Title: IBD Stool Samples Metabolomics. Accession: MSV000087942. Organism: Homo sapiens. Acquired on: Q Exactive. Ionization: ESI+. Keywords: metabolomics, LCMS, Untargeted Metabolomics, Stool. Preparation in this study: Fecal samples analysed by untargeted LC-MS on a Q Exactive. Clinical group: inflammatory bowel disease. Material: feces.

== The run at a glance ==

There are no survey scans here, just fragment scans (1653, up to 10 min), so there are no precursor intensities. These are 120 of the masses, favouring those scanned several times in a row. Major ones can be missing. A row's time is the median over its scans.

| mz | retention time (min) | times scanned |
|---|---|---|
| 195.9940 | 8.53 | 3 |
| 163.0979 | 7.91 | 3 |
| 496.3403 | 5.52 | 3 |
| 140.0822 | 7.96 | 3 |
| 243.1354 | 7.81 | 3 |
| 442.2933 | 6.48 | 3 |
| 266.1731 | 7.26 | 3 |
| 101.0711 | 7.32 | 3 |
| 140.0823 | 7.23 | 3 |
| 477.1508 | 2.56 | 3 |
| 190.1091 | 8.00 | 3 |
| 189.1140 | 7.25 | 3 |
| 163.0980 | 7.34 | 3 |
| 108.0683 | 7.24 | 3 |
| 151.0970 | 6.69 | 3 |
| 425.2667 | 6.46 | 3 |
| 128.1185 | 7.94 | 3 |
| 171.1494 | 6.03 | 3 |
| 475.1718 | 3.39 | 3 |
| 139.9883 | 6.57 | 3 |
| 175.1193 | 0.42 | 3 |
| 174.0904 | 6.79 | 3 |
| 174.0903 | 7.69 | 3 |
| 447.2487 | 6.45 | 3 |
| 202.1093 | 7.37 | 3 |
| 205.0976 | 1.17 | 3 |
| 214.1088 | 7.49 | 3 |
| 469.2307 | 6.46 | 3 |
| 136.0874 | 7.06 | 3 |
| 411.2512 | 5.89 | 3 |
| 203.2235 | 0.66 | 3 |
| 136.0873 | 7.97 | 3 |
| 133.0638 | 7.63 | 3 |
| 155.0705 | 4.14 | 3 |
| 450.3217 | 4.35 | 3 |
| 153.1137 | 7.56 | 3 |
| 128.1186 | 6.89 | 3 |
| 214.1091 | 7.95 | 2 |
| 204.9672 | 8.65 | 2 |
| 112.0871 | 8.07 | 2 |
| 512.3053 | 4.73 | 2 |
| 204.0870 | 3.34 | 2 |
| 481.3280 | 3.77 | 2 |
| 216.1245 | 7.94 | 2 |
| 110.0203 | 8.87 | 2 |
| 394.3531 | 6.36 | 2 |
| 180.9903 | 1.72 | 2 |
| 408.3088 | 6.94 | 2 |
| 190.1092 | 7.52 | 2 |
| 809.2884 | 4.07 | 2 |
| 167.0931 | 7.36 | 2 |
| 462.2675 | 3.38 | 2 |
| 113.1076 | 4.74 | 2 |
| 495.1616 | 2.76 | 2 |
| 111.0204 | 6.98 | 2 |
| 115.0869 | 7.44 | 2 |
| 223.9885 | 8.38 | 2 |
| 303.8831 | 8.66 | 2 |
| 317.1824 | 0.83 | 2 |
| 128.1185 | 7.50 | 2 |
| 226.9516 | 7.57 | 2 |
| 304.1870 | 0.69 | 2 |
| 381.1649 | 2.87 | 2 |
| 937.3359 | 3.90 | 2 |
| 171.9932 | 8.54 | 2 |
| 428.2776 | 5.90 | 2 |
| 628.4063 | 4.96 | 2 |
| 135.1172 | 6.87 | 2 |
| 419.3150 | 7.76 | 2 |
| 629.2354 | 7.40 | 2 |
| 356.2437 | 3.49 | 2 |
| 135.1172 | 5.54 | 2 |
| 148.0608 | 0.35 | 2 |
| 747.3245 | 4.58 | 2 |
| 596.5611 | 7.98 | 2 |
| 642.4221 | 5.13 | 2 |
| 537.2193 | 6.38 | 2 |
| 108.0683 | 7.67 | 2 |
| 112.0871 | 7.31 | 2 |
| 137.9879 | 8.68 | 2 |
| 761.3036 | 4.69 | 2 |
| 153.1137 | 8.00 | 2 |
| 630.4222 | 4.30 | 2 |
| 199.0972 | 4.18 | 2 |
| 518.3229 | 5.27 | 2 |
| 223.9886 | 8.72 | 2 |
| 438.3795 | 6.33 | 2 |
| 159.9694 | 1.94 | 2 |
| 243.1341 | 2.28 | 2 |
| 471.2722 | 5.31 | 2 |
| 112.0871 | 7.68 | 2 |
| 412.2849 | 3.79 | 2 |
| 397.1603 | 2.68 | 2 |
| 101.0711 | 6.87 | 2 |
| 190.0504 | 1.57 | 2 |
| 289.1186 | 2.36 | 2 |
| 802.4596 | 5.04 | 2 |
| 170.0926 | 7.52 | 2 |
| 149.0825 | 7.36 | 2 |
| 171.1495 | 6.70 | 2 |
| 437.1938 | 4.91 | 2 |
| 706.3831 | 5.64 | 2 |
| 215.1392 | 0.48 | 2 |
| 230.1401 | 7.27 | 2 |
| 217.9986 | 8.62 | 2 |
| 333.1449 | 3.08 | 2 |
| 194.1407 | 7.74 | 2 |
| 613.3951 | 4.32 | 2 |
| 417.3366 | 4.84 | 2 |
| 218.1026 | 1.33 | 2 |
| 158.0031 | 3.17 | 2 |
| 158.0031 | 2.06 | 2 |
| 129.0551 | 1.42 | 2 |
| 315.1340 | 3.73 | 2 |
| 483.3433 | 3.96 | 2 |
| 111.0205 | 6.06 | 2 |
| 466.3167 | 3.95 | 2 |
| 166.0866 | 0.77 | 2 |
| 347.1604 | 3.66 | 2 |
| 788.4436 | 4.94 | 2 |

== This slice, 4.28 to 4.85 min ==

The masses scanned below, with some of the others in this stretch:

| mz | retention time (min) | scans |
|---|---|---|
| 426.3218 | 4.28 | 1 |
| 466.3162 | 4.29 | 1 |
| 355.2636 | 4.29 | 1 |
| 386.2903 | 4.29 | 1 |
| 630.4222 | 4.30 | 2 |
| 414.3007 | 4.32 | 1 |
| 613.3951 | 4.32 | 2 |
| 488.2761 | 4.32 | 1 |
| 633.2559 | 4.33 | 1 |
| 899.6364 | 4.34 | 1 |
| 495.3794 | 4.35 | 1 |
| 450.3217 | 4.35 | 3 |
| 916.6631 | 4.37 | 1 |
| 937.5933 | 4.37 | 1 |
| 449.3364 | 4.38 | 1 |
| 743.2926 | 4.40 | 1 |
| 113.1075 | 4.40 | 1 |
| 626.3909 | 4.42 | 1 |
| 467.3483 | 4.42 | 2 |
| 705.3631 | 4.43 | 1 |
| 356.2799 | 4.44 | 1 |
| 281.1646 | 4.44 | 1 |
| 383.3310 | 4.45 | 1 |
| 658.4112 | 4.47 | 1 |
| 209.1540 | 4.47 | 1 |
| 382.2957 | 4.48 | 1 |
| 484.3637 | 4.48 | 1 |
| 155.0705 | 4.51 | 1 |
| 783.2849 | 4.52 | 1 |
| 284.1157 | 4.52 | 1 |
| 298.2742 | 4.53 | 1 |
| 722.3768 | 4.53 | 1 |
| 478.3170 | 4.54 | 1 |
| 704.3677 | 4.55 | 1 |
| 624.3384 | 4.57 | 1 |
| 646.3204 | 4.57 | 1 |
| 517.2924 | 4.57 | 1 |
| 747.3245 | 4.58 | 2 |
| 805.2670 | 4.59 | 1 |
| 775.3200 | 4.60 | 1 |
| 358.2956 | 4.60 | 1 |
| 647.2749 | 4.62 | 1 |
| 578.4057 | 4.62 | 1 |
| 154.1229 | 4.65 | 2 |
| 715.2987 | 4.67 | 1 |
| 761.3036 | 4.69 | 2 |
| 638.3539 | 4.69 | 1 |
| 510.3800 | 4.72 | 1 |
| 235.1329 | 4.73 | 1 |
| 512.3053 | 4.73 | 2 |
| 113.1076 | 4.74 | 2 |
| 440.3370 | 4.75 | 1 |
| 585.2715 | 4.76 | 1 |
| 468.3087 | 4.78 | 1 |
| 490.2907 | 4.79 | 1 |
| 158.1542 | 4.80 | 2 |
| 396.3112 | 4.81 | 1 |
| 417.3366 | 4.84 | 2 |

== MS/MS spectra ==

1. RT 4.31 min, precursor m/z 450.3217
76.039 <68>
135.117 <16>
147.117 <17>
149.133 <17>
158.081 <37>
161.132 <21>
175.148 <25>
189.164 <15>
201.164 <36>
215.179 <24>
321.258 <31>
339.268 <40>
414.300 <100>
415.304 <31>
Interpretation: Glycoursodeoxycholic acid, C26H43NO5, [M+H]+, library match (level 2). SMILES CC(CCC(=O)NCC(=O)O)C1CCC2C3C(O)CC4CC(O)CCC4(C)C3CCC12C. Belongs to Steroids and steroid derivatives.
Assigned peaks: 76.039 C2H6NO2+; 135.117 C10H15+; 147.117 C11H15+; 149.133 C11H17+; 158.081 C7H12NO3+ (*C(C)CCC(=O)NCC(=O)O); 161.132 C12H17+; 175.148 C13H19+; 189.164 C14H21+; 201.164 C15H21+; 215.179 C16H23+; 321.258 C24H33+; 339.268 C24H35O+; 414.300 C26H40NO3+ loss of 2 H2O

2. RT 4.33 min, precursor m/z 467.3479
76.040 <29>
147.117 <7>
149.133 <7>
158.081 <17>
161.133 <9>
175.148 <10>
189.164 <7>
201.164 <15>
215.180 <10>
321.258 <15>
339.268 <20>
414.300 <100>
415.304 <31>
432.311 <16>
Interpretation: Appears at about the same time as scan 1, and together they fit one molecule, C26H43NO5, as [M+H]+ there and [M+NH4]+ here. [M+NH4]+ of C26H43NO5; probably Glycoursodeoxycholic acid, CC(CCC(=O)NCC(=O)O)C1CCC2C3C(O)CC4CC(O)CCC4(C)C3CCC12C or a near isomer. (p = 0.84). Likely class: Steroids and steroid derivatives.
Assigned peaks: 76.040 C2H6NO2+; 147.117 C11H15+; 149.133 C11H17+; 158.081 C7H12NO3+; 161.133 C12H17+; 175.148 C13H19+; 189.164 C14H21+; 201.164 C15H21+; 215.180 C16H23+; 321.258 C24H33+; 339.268 C24H35O+; 414.300 C26H40NO3+ loss of 2 H2O + NH3; 432.311 C26H42NO4+ loss of H2O + NH3

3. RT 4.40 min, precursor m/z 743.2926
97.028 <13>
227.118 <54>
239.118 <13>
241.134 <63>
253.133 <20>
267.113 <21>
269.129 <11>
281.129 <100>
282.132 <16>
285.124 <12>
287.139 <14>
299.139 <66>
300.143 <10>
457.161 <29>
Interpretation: Best ion formula, uncertain: C39H43N4O11+. (p = 0.77). Likely class: Tetrapyrroles and derivatives.
Assigned peaks: 97.028 C5H5O2+; 227.118 C14H15N2O+; 239.118 C15H15N2O+; 241.134 C15H17N2O+; 253.133 C16H17N2O+; 267.113 C16H15N2O2+; 269.129 C16H17N2O2+; 281.129 C17H17N2O2+; 285.124 C16H17N2O3+; 287.139 C16H19N2O3+; 299.139 C17H19N2O3+; 457.161 C23H25N2O8+

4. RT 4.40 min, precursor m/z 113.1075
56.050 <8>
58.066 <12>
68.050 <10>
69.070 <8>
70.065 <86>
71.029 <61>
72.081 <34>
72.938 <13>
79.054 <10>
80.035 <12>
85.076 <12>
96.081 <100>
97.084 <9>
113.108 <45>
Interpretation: Ion formula C6H13N2+; adduct and structure open. (p = 1.00).
Assigned peaks: 56.050 C3H6N+ loss of C3H7N; 58.066 C3H8N+ loss of C3H5N; 68.050 C4H6N+ loss of C2H7N; 69.070 C5H9+ loss of CH4N2; 70.065 C4H8N+ loss of C2H5N; 72.081 C4H10N+ loss of C2H3N; 85.076 C4H9N2+ loss of C2H4; 96.081 C6H10N+ loss of NH3; 113.108 C6H13N2+ (precursor)

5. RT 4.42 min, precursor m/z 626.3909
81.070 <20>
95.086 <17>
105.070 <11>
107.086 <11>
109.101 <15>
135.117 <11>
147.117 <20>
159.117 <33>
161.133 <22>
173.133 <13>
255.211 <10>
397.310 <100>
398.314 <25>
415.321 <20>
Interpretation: Likely formula C33H52O10 ([M+NH4]+, ion C33H56NO10+). (p = 0.93). Likely class: Steroids and steroid derivatives.
Assigned peaks: 81.070 C6H9+; 95.086 C7H11+; 105.070 C8H9+; 107.086 C8H11+; 109.101 C8H13+; 135.117 C10H15+; 147.117 C11H15+; 159.117 C12H15+; 161.133 C12H17+; 173.133 C13H17+; 255.211 C19H27+; 397.310 C27H41O2+; 415.321 C27H43O3+

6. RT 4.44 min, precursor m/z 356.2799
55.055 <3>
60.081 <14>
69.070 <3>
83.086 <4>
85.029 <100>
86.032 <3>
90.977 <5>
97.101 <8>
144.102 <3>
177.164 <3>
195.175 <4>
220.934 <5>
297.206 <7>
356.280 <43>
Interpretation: acylcarnitine; CAR 13:1; C20H37NO4; [M+H]+.
Assigned peaks: 60.081 C3H10N+; 85.029 C4H5O2+; 97.101 C7H13+; 195.175 C13H23O+ loss of C7H15NO3; 297.206 C17H29O4+ loss of C3H9N; 356.280 C20H38NO4+ (precursor)

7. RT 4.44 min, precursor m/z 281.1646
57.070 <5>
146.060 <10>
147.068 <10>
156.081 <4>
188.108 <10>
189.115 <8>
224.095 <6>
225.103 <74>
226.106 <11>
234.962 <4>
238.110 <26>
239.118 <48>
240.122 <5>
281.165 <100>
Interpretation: Best ion formula, uncertain: C18H21N2O+. (p = 0.73).
Assigned peaks: 57.070 C4H9+; 146.060 C9H8NO+ loss of C9H13N; 147.068 C9H9NO+•; 156.081 C11H10N+ loss of C7H11NO; 188.108 C12H14NO+ loss of C6H7N; 189.115 C12H15NO+•; 225.103 C14H13N2O+ loss of C4H8; 238.110 C15H14N2O+•; 239.118 C15H15N2O+ loss of C3H6; 281.165 C18H21N2O+ (precursor)

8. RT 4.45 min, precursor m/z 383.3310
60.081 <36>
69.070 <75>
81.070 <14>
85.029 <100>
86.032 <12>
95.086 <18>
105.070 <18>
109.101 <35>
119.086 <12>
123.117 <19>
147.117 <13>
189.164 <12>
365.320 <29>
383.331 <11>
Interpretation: Ion formula C27H43O+; adduct and structure open. (p = 1.00). Likely class: Steroids and steroid derivatives. Possibly formed in the source.
Assigned peaks: 69.070 C5H9+; 81.070 C6H9+; 95.086 C7H11+; 105.070 C8H9+; 109.101 C8H13+; 119.086 C9H11+; 123.117 C9H15+; 147.117 C11H15+; 189.164 C14H21+ loss of C13H22O; 365.320 C27H41+ loss of H2O; 383.331 C27H43O+ (precursor)

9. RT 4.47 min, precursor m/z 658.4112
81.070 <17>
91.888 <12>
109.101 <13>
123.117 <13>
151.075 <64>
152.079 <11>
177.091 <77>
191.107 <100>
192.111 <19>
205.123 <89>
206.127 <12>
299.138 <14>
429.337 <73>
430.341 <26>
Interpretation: Low-mass fragments fit 123.117 C9H15+, 109.101 C8H13+, 81.070 C6H9+. No formula scored well. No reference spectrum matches.

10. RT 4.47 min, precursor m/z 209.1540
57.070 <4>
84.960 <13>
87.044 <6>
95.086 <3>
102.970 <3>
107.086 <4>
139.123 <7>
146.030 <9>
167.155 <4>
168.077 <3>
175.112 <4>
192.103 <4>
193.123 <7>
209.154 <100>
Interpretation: Best ion formula, uncertain: C13H21O2+. A better scan would help confirm this.

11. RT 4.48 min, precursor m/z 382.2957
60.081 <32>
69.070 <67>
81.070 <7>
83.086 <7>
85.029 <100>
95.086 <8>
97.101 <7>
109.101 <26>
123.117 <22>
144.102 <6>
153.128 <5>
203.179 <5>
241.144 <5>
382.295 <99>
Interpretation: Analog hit: CAR 18:2 | [M+H]+ | delta -42.0470 | -C3H6. Formula C22H39NO4, [M+H]+. Most simply C3H6 fewer (shorter chain), position undetermined. The link is tentative.
Assigned peaks: 60.081 C3H10N+; 69.070 C5H9+; 81.070 C6H9+; 83.086 C6H11+; 85.029 C4H5O2+; 95.086 C7H11+; 97.101 C7H13+; 109.101 C8H13+; 123.117 C9H15+; 144.102 C7H14NO2+; 203.179 C15H23+ loss of C7H17NO4; 382.295 C22H40NO4+ (precursor)

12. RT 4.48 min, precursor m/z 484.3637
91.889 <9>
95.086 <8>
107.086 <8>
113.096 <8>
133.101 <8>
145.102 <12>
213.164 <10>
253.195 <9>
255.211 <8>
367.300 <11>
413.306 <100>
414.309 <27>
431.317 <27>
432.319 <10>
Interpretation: Likely formula C27H46O6 ([M+NH4]+, ion C27H50NO6+). (p = 0.94). Likely class: Steroids and steroid derivatives.
Structure candidates for C27H46O6 [M+NH4]+, most likely first: CC(CCC(O)C(C)C(=O)O)C1CCC2C3C(O)CC4CC(O)CCC4(C)C3CC(O)C12C: 0.13; CC(CCCC(C)(O)C(=O)O)C1CCC2C3C(O)CC4CC(O)CCC4(C)C3CC(O)C12C: 0.11; CC(CCC(O)C(C)C(=O)O)C1C(O)CC2C3C(O)CC4CC(O)CCC4(C)C3CCC21C: 0.03; other: 0.73
Assigned peaks: 95.086 C7H11+; 107.086 C8H11+; 113.096 C7H13O+; 133.101 C10H13+; 145.102 C11H13+; 213.164 C16H21+; 253.195 C19H25+; 255.211 C19H27+; 367.300 C26H39O+; 413.306 C27H41O3+; 431.317 C27H43O4+ loss of 2 H2O + NH3

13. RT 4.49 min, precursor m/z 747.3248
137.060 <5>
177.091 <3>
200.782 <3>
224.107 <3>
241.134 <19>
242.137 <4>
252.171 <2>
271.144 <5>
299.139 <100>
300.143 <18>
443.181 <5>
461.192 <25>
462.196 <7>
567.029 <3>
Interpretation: [M+H]+ of C39H46N4O11; a weak lead is C=CC1=C(C)C(=Cc2[nH]c(Cc3[nH]c(C=C4NC(=O)C(C)=C4C=C)c(C)c3CCC(=O)OCC3OC(O)C(O)C(O)C3O)c(CCC(=O)O)c2C)NC1=O or something close to it. (p = 0.52).
Structure candidates for C39H46N4O11 [M+H]+, most likely first: C=CC1=C(C)C(=Cc2[nH]c(Cc3[nH]c(C=C4NC(=O)C(C)=C4C=C)c(C)c3CCC(=O)OCC3OC(O)C(O)C(O)C3O)c(CCC(=O)O)c2C)NC1=O: 0.08; C=CC1=C(C)C(=Cc2[nH]c(Cc3[nH]c(C=C4NC(=O)C(C)=C4C=C)c(C)c3CCC(=O)O)c(CCC(=O)OC3OC(CO)C(O)C(O)C3O)c2C)NC1=O: 0.08; C=CC1=C(C)C(=Cc2[nH]c(Cc3[nH]c(C=C4NC(=O)C(C)=C4C=C)c(C)c3CCC(=O)O)c(CCC(=O)OC3C(O)OC(CO)C(O)C3O)c2C)NC1=O (in silico): 0.03; other: 0.81
Assigned peaks: 137.060 C8H9O2+; 241.134 C15H17N2O+; 271.144 C16H19N2O2+; 299.139 C17H19N2O3+; 443.181 C23H27N2O7+; 461.192 C23H29N2O8+

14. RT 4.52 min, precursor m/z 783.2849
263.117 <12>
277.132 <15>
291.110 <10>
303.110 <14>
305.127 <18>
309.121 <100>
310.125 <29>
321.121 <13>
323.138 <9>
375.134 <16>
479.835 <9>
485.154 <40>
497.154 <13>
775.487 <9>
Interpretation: [M+Na]+ of C39H44N4O12; a weak lead is C=CC1=C(C)C(=Cc2[nH]c(Cc3[nH]c(C=C4NC(=O)C(C)=C4C=C)c(C)c3CCC(=O)OC3C(O)C(O)OC(C(=O)O)C3O)c(CCC(=O)O)c2C)NC1=O or something close to it. (p = 0.51). Likely class: Tetrapyrroles and derivatives. This ion alone may not settle the call.
Assigned peaks: 263.117 C17H15N2O+; 277.132 C16H18N2NaO+; 291.110 C13H15N4O4+; 305.127 C17H18N2NaO2+; 309.121 C16H18N2NaO3+; 321.121 C17H18N2NaO3+; 323.138 C17H20N2NaO3+; 375.134 C22H19N2O4+

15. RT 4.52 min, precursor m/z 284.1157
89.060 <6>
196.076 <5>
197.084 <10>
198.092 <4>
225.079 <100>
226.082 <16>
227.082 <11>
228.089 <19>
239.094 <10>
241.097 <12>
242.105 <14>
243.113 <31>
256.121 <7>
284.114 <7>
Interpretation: Neutral losses: C2H2O to 242.105, CH3NO to 239.094. Low-mass fragments fit 89.060 C4H9O2+. No formula scored well. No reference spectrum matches.

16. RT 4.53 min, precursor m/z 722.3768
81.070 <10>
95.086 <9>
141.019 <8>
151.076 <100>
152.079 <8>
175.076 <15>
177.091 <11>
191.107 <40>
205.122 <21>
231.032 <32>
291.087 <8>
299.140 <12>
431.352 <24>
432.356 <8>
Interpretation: Low-mass fragments fit 141.019 C6H5O4+, 95.086 C7H11+, 81.070 C6H9+. No formula scored well. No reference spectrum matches.

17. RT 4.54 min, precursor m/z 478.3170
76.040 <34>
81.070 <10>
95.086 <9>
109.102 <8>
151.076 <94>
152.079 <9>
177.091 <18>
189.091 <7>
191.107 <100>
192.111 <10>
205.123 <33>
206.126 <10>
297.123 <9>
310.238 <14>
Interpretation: Best ion formula, uncertain: C27H44NO6+. (p = 0.68).
Assigned peaks: 81.070 C6H9+; 95.086 C7H11+; 109.102 C8H13+; 151.076 C9H11O2+; 177.091 C11H13O2+; 189.091 C12H13O2+; 191.107 C12H15O2+; 205.123 C13H17O2+; 310.238 C18H32NO3+ loss of C9H12O3

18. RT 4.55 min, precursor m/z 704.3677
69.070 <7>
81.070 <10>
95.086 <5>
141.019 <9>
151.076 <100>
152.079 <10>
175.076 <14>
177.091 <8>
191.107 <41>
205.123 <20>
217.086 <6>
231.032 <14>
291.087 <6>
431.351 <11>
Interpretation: Low-mass fragments fit 141.019 C6H5O4+, 81.070 C6H9+, 69.070 C5H9+. No formula scored well. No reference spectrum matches.

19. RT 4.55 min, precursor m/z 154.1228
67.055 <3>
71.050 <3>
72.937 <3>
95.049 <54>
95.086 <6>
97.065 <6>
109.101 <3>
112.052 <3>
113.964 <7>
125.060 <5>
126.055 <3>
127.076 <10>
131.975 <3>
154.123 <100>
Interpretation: Ion formula C9H16NO+; adduct and structure open. (p = 0.99).
Assigned peaks: 67.055 C5H7+ loss of C4H9NO; 71.050 C4H7O+ loss of C5H9N; 95.049 C6H7O+ loss of C3H9N; 95.086 C7H11+ loss of C2H5NO; 97.065 C6H9O+ loss of C3H7N; 109.101 C8H13+ loss of CH3NO; 154.123 C9H16NO+ (precursor)

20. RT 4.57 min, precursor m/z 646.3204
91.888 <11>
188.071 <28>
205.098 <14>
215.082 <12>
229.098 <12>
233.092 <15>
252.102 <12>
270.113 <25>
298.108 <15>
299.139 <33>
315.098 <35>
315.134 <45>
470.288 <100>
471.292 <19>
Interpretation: Ion formula C32H49NNaO11+; adduct and structure open. This ion alone may not settle the call.

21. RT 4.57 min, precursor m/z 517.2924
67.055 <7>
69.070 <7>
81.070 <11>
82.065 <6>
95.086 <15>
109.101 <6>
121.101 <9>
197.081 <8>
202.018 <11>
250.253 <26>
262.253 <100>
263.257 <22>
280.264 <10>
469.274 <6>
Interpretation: Low-mass fragments fit 121.101 C9H13+, 109.101 C8H13+, 95.086 C7H11+, 82.065 C5H8N+, 81.070 C6H9+, 69.070 C5H9+, 67.055 C5H7+. No formula scored well. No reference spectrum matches.

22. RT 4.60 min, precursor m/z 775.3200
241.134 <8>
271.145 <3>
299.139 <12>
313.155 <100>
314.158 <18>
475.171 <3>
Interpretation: Ion formula C40H47N4O12+; adduct and structure open. (p = 0.97). Likely class: Tetrapyrroles and derivatives.
Assigned peaks: 241.134 C15H17N2O+; 299.139 C17H19N2O3+; 313.155 C18H21N2O3+

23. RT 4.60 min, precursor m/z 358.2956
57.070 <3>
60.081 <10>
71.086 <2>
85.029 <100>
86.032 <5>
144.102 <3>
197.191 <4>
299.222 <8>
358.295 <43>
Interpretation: acylcarnitine; CAR 13:0; C20H39NO4; [M+H]+. Branching and the place of the chain on the backbone are not determined.
Assigned peaks: 60.081 C3H10N+; 85.029 C4H5O2+; 197.191 C13H25O+ loss of C7H15NO3; 299.222 C17H31O4+ loss of C3H9N; 358.295 C20H40NO4+ (precursor)

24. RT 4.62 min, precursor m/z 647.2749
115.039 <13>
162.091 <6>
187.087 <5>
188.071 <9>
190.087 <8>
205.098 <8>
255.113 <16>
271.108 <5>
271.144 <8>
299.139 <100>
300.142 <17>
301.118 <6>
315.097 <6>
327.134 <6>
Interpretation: Low-mass fragments fit 115.039 C5H7O3+. Tentative formulas, best first: C31H43N4O9S+, score 0.14. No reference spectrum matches.

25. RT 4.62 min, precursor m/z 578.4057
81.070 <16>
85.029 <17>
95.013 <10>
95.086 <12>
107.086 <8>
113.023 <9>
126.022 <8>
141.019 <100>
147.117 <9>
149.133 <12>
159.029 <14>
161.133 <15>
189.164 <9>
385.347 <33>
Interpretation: Likely formula C33H52O7 ([M+NH4]+, ion C33H56NO7+). (p = 0.76).
Structure candidates for C33H52O7 [M+NH4]+, most likely first: Vitamin D3 glucosiduronate, C=C1CCC(OC2OC(C(=O)O)C(O)C(O)C2O)CC1=CC=C1CCCC2(C)C1CCC2C(C)CCCC(C)C: 0.32; CC(CCCC(C)C1CCC2C3=CC=C4CCCCC4(C)C3CCC21C)COC1OC(C(=O)O)C(O)C(O)C1O (in silico): 0.03; other: 0.65
Assigned peaks: 81.070 C6H9+; 85.029 C4H5O2+; 95.013 C5H3O2+; 95.086 C7H11+; 107.086 C8H11+; 113.023 C5H5O3+; 141.019 C6H5O4+; 147.117 C11H15+; 149.133 C11H17+; 159.029 C6H7O5+; 161.133 C12H17+; 189.164 C14H21+; 385.347 C27H45O+ loss of C6H11NO6

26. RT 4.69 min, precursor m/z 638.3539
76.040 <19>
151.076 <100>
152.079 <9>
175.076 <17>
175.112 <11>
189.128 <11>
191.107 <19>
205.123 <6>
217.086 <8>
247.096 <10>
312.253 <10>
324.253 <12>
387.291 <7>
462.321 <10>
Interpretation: Likely formula C33H51NO11 ([M+H]+, ion C33H52NO11+). (p = 0.76).
Assigned peaks: 76.040 C2H6NO2+; 151.076 C9H11O2+; 175.076 C11H11O2+; 175.112 C12H15O+; 189.128 C13H17O+; 191.107 C12H15O2+; 205.123 C13H17O2+; 217.086 C13H13O3+; 247.096 C14H15O4+; 312.253 C18H34NO3+; 324.253 C19H34NO3+; 387.291 C25H39O3+; 462.321 C27H44NO5+ loss of C6H8O6

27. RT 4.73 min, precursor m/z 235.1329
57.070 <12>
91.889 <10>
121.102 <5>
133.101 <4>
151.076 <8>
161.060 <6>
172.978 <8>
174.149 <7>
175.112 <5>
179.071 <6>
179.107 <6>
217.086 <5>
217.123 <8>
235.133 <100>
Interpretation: Likely formula C14H18O3 ([M+H]+, ion C14H19O3+). (p = 0.76).
Structure candidates for C14H18O3 [M+H]+, most likely first: Stiripentol, CC(C)(C)C(O)C=Cc1ccc2c(c1)OCO2: 0.33; other: 0.67
Assigned peaks: 57.070 C4H9+ loss of C10H10O3; 121.102 C9H13+ loss of C5H6O3; 133.101 C10H13+ loss of C4H6O3; 151.076 C9H11O2+ loss of C5H8O; 161.060 C10H9O2+ loss of C4H10O; 175.112 C12H15O+ loss of C2H4O2; 179.071 C10H11O3+ loss of C4H8; 179.107 C11H15O2+ loss of C3H4O; 217.123 C14H17O2+ loss of H2O; 235.133 C14H19O3+ (precursor)

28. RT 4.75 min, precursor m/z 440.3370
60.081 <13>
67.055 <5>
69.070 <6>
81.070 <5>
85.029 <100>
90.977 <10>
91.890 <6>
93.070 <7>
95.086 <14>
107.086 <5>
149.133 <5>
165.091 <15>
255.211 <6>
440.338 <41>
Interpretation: [M+H]+ of CAR 18:2;O, C25H45NO5 (rule-based lipid annotation).
Assigned peaks: 60.081 C3H10N+; 67.055 C5H7+; 69.070 C5H9+; 81.070 C6H9+; 85.029 C4H5O2+; 93.070 C7H9+; 95.086 C7H11+; 107.086 C8H11+; 149.133 C11H17+; 165.091 C10H13O2+; 440.338 C25H46NO5+ (precursor)

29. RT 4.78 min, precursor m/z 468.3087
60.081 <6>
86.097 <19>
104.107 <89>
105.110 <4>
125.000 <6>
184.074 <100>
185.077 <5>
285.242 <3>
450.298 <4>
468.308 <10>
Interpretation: Fragments are those of a lysophosphatidylcholine. Mass fits LPC 14:0, C22H46NO7P, as [M+H]+.
Assigned peaks: 60.081 C3H10N+; 86.097 C5H12N+; 104.107 C5H14NO+; 125.000 C2H6O4P+; 184.074 C5H15NO4P+; 450.298 C22H45NO6P+ loss of H2O; 468.308 C22H47NO7P+ (precursor)

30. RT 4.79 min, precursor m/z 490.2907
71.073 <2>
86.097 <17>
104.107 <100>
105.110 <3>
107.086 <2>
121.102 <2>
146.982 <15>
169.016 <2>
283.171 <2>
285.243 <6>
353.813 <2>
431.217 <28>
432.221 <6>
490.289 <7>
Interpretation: Appears at about the same time as scan 29, and together they fit one molecule, C22H46NO7P, as [M+H]+ there and [M+Na]+ here. [M+Na]+ of LPC 14:0, C22H46NO7P; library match, given at the level the spectrum supports. Class: lysophosphatidylcholine.
Assigned peaks: 86.097 C5H12N+; 104.107 C5H14NO+; 146.982 C2H5NaO4P+; 285.243 C17H33O3+; 431.217 C19H37NaO7P+ loss of C3H9N; 490.289 C22H46NNaO7P+ (precursor)

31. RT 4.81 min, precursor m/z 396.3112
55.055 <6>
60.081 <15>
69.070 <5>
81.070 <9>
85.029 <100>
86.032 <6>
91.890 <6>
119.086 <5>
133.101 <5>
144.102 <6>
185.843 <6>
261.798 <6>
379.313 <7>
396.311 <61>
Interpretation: Ion formula C23H42NO4+; adduct and structure open. (p = 1.00). Likely class: Fatty Acyls.
Assigned peaks: 55.055 C4H7+; 60.081 C3H10N+; 69.070 C5H9+; 81.070 C6H9+; 85.029 C4H5O2+; 119.086 C9H11+; 133.101 C10H13+; 144.102 C7H14NO2+; 396.311 C23H42NO4+ (precursor)

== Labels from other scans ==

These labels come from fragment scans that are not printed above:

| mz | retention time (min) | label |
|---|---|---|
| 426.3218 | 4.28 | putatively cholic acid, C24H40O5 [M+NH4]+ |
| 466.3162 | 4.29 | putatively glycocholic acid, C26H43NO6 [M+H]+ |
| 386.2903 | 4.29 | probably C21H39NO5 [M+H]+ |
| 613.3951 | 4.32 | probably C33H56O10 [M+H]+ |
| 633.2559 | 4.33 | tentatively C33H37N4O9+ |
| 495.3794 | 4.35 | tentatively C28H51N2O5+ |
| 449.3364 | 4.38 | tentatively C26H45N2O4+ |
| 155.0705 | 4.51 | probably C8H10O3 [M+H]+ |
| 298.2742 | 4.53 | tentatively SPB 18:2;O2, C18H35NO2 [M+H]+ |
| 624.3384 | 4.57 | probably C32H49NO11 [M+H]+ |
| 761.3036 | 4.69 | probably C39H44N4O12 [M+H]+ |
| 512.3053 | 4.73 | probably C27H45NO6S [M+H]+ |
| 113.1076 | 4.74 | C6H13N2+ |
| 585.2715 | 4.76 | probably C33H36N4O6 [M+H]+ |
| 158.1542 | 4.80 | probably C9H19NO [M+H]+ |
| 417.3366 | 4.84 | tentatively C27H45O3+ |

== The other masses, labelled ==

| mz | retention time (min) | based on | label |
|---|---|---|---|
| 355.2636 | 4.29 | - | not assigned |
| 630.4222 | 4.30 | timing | probably [M+NH4]+ of the molecule that gives 613.3951 (C33H56O10) |
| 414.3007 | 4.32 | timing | probably [M+H-2H2O]+ of the molecule that gives 450.3217 (putatively Glycoursodeoxycholic acid) |
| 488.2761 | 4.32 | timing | probably [M+K]+ of the molecule that gives 450.3217 (putatively Glycoursodeoxycholic acid) |
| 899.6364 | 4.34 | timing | probably [2M+H]+ of the molecule that gives 450.3217 (putatively Glycoursodeoxycholic acid) |
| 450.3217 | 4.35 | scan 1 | putatively Glycoursodeoxycholic acid, C26H43NO5 [M+H]+ |
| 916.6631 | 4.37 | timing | probably [2M+NH4]+ of the molecule that gives 450.3217 (putatively Glycoursodeoxycholic acid) |
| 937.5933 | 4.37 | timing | probably [2M+K]+ of the molecule that gives 450.3217 (putatively Glycoursodeoxycholic acid) |
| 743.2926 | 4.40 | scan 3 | tentatively C39H43N4O11+ |
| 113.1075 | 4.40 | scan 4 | C6H13N2+ |
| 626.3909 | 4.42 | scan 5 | probably C33H52O10 [M+NH4]+ |
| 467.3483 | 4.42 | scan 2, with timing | probably [M+NH4]+ of the molecule that gives 450.3217 (putatively Glycoursodeoxycholic acid) |
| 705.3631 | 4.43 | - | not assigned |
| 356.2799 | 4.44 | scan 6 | CAR 13:1, C20H37NO4 [M+H]+ |
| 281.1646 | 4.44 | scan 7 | tentatively C18H21N2O+ |
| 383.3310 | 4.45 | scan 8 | C27H43O+ |
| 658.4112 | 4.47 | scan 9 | not assigned |
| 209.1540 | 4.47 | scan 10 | tentatively C13H21O2+ |
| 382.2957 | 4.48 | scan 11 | probably C22H39NO4 [M+H]+ |
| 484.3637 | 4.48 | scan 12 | probably C27H46O6 [M+NH4]+ |
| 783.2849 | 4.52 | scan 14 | tentatively C=CC1=C(C)C(=Cc2[nH]c(Cc3[nH]c(C=C4NC(=O)C(C)=C4C=C)c(C)c3CCC(=O)OC3C(O)C(O)OC(C(=O)O)C3O)c(CCC(=O)O)c2C)NC1=O or an isomer, C39H44N4O12 [M+Na]+ |
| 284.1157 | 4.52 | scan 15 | not assigned |
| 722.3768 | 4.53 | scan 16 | not assigned |
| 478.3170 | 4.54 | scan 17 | tentatively C27H44NO6+ |
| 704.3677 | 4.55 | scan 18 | not assigned |
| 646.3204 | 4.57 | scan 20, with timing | probably [M+Na]+ of the molecule that gives 624.3384 (C32H49NO11) |
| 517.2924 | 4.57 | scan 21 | not assigned |
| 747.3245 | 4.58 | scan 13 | tentatively C=CC1=C(C)C(=Cc2[nH]c(Cc3[nH]c(C=C4NC(=O)C(C)=C4C=C)c(C)c3CCC(=O)OCC3OC(O)C(O)C(O)C3O)c(CCC(=O)O)c2C)NC1=O or an isomer, C39H46N4O11 [M+H]+ |
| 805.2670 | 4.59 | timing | probably [M+2Na-H]+ of the molecule that gives 783.2849 (C39H44N4O12) |
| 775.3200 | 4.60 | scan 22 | C40H47N4O12+ |
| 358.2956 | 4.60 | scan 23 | CAR 13:0, C20H39NO4 [M+H]+ |
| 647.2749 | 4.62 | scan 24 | not assigned |
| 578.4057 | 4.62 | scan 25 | probably C33H52O7 [M+NH4]+ |
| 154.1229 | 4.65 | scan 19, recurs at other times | C9H16NO+ (perhaps background, or a peak's tail) |
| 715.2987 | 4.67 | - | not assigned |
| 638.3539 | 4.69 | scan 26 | probably C33H51NO11 [M+H]+ |
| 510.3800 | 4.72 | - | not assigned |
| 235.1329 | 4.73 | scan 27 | probably C14H18O3 [M+H]+ |
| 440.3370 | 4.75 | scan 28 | CAR 18:2;O, C25H45NO5 [M+H]+ |
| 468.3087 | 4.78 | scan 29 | LPC 14:0, C22H46NO7P [M+H]+ |
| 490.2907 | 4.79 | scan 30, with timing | probably [M+Na]+ of the molecule that gives 468.3087 (LPC 14:0) |
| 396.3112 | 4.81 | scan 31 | C23H42NO4+ |

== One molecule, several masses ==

- At 4.32 min, 2 masses probably come from one molecule, C33H56O10: 613.3951 [M+H]+ and 630.4222 [M+NH4]+.
- At 4.35 min, 7 masses probably come from one molecule, putatively Glycoursodeoxycholic acid (C26H43NO5): 450.3217 [M+H]+, 467.3483 [M+NH4]+, 488.2761 [M+K]+, 414.3007 [M+H-2H2O]+, 899.6364 [2M+H]+, 916.6631 [2M+NH4]+ and 937.5933 [2M+K]+.
- At 4.52 min, 2 masses probably come from one molecule, tentatively C=CC1=C(C)C(=Cc2[nH]c(Cc3[nH]c(C=C4NC(=O)C(C)=C4C=C)c(C)c3CCC(=O)OC3C(O)C(O)OC(C(=O)O)C3O)c(CCC(=O)O)c2C)NC1=O or an isomer (C39H44N4O12): 783.2849 [M+Na]+ and 805.2670 [M+2Na-H]+.
- At 4.57 min, 2 masses probably come from one molecule, C32H49NO11: 624.3384 [M+H]+ and 646.3204 [M+Na]+.
- At 4.78 min, 2 masses probably come from one molecule, LPC 14:0 (C22H46NO7P): 468.3087 [M+H]+ and 490.2907 [M+Na]+.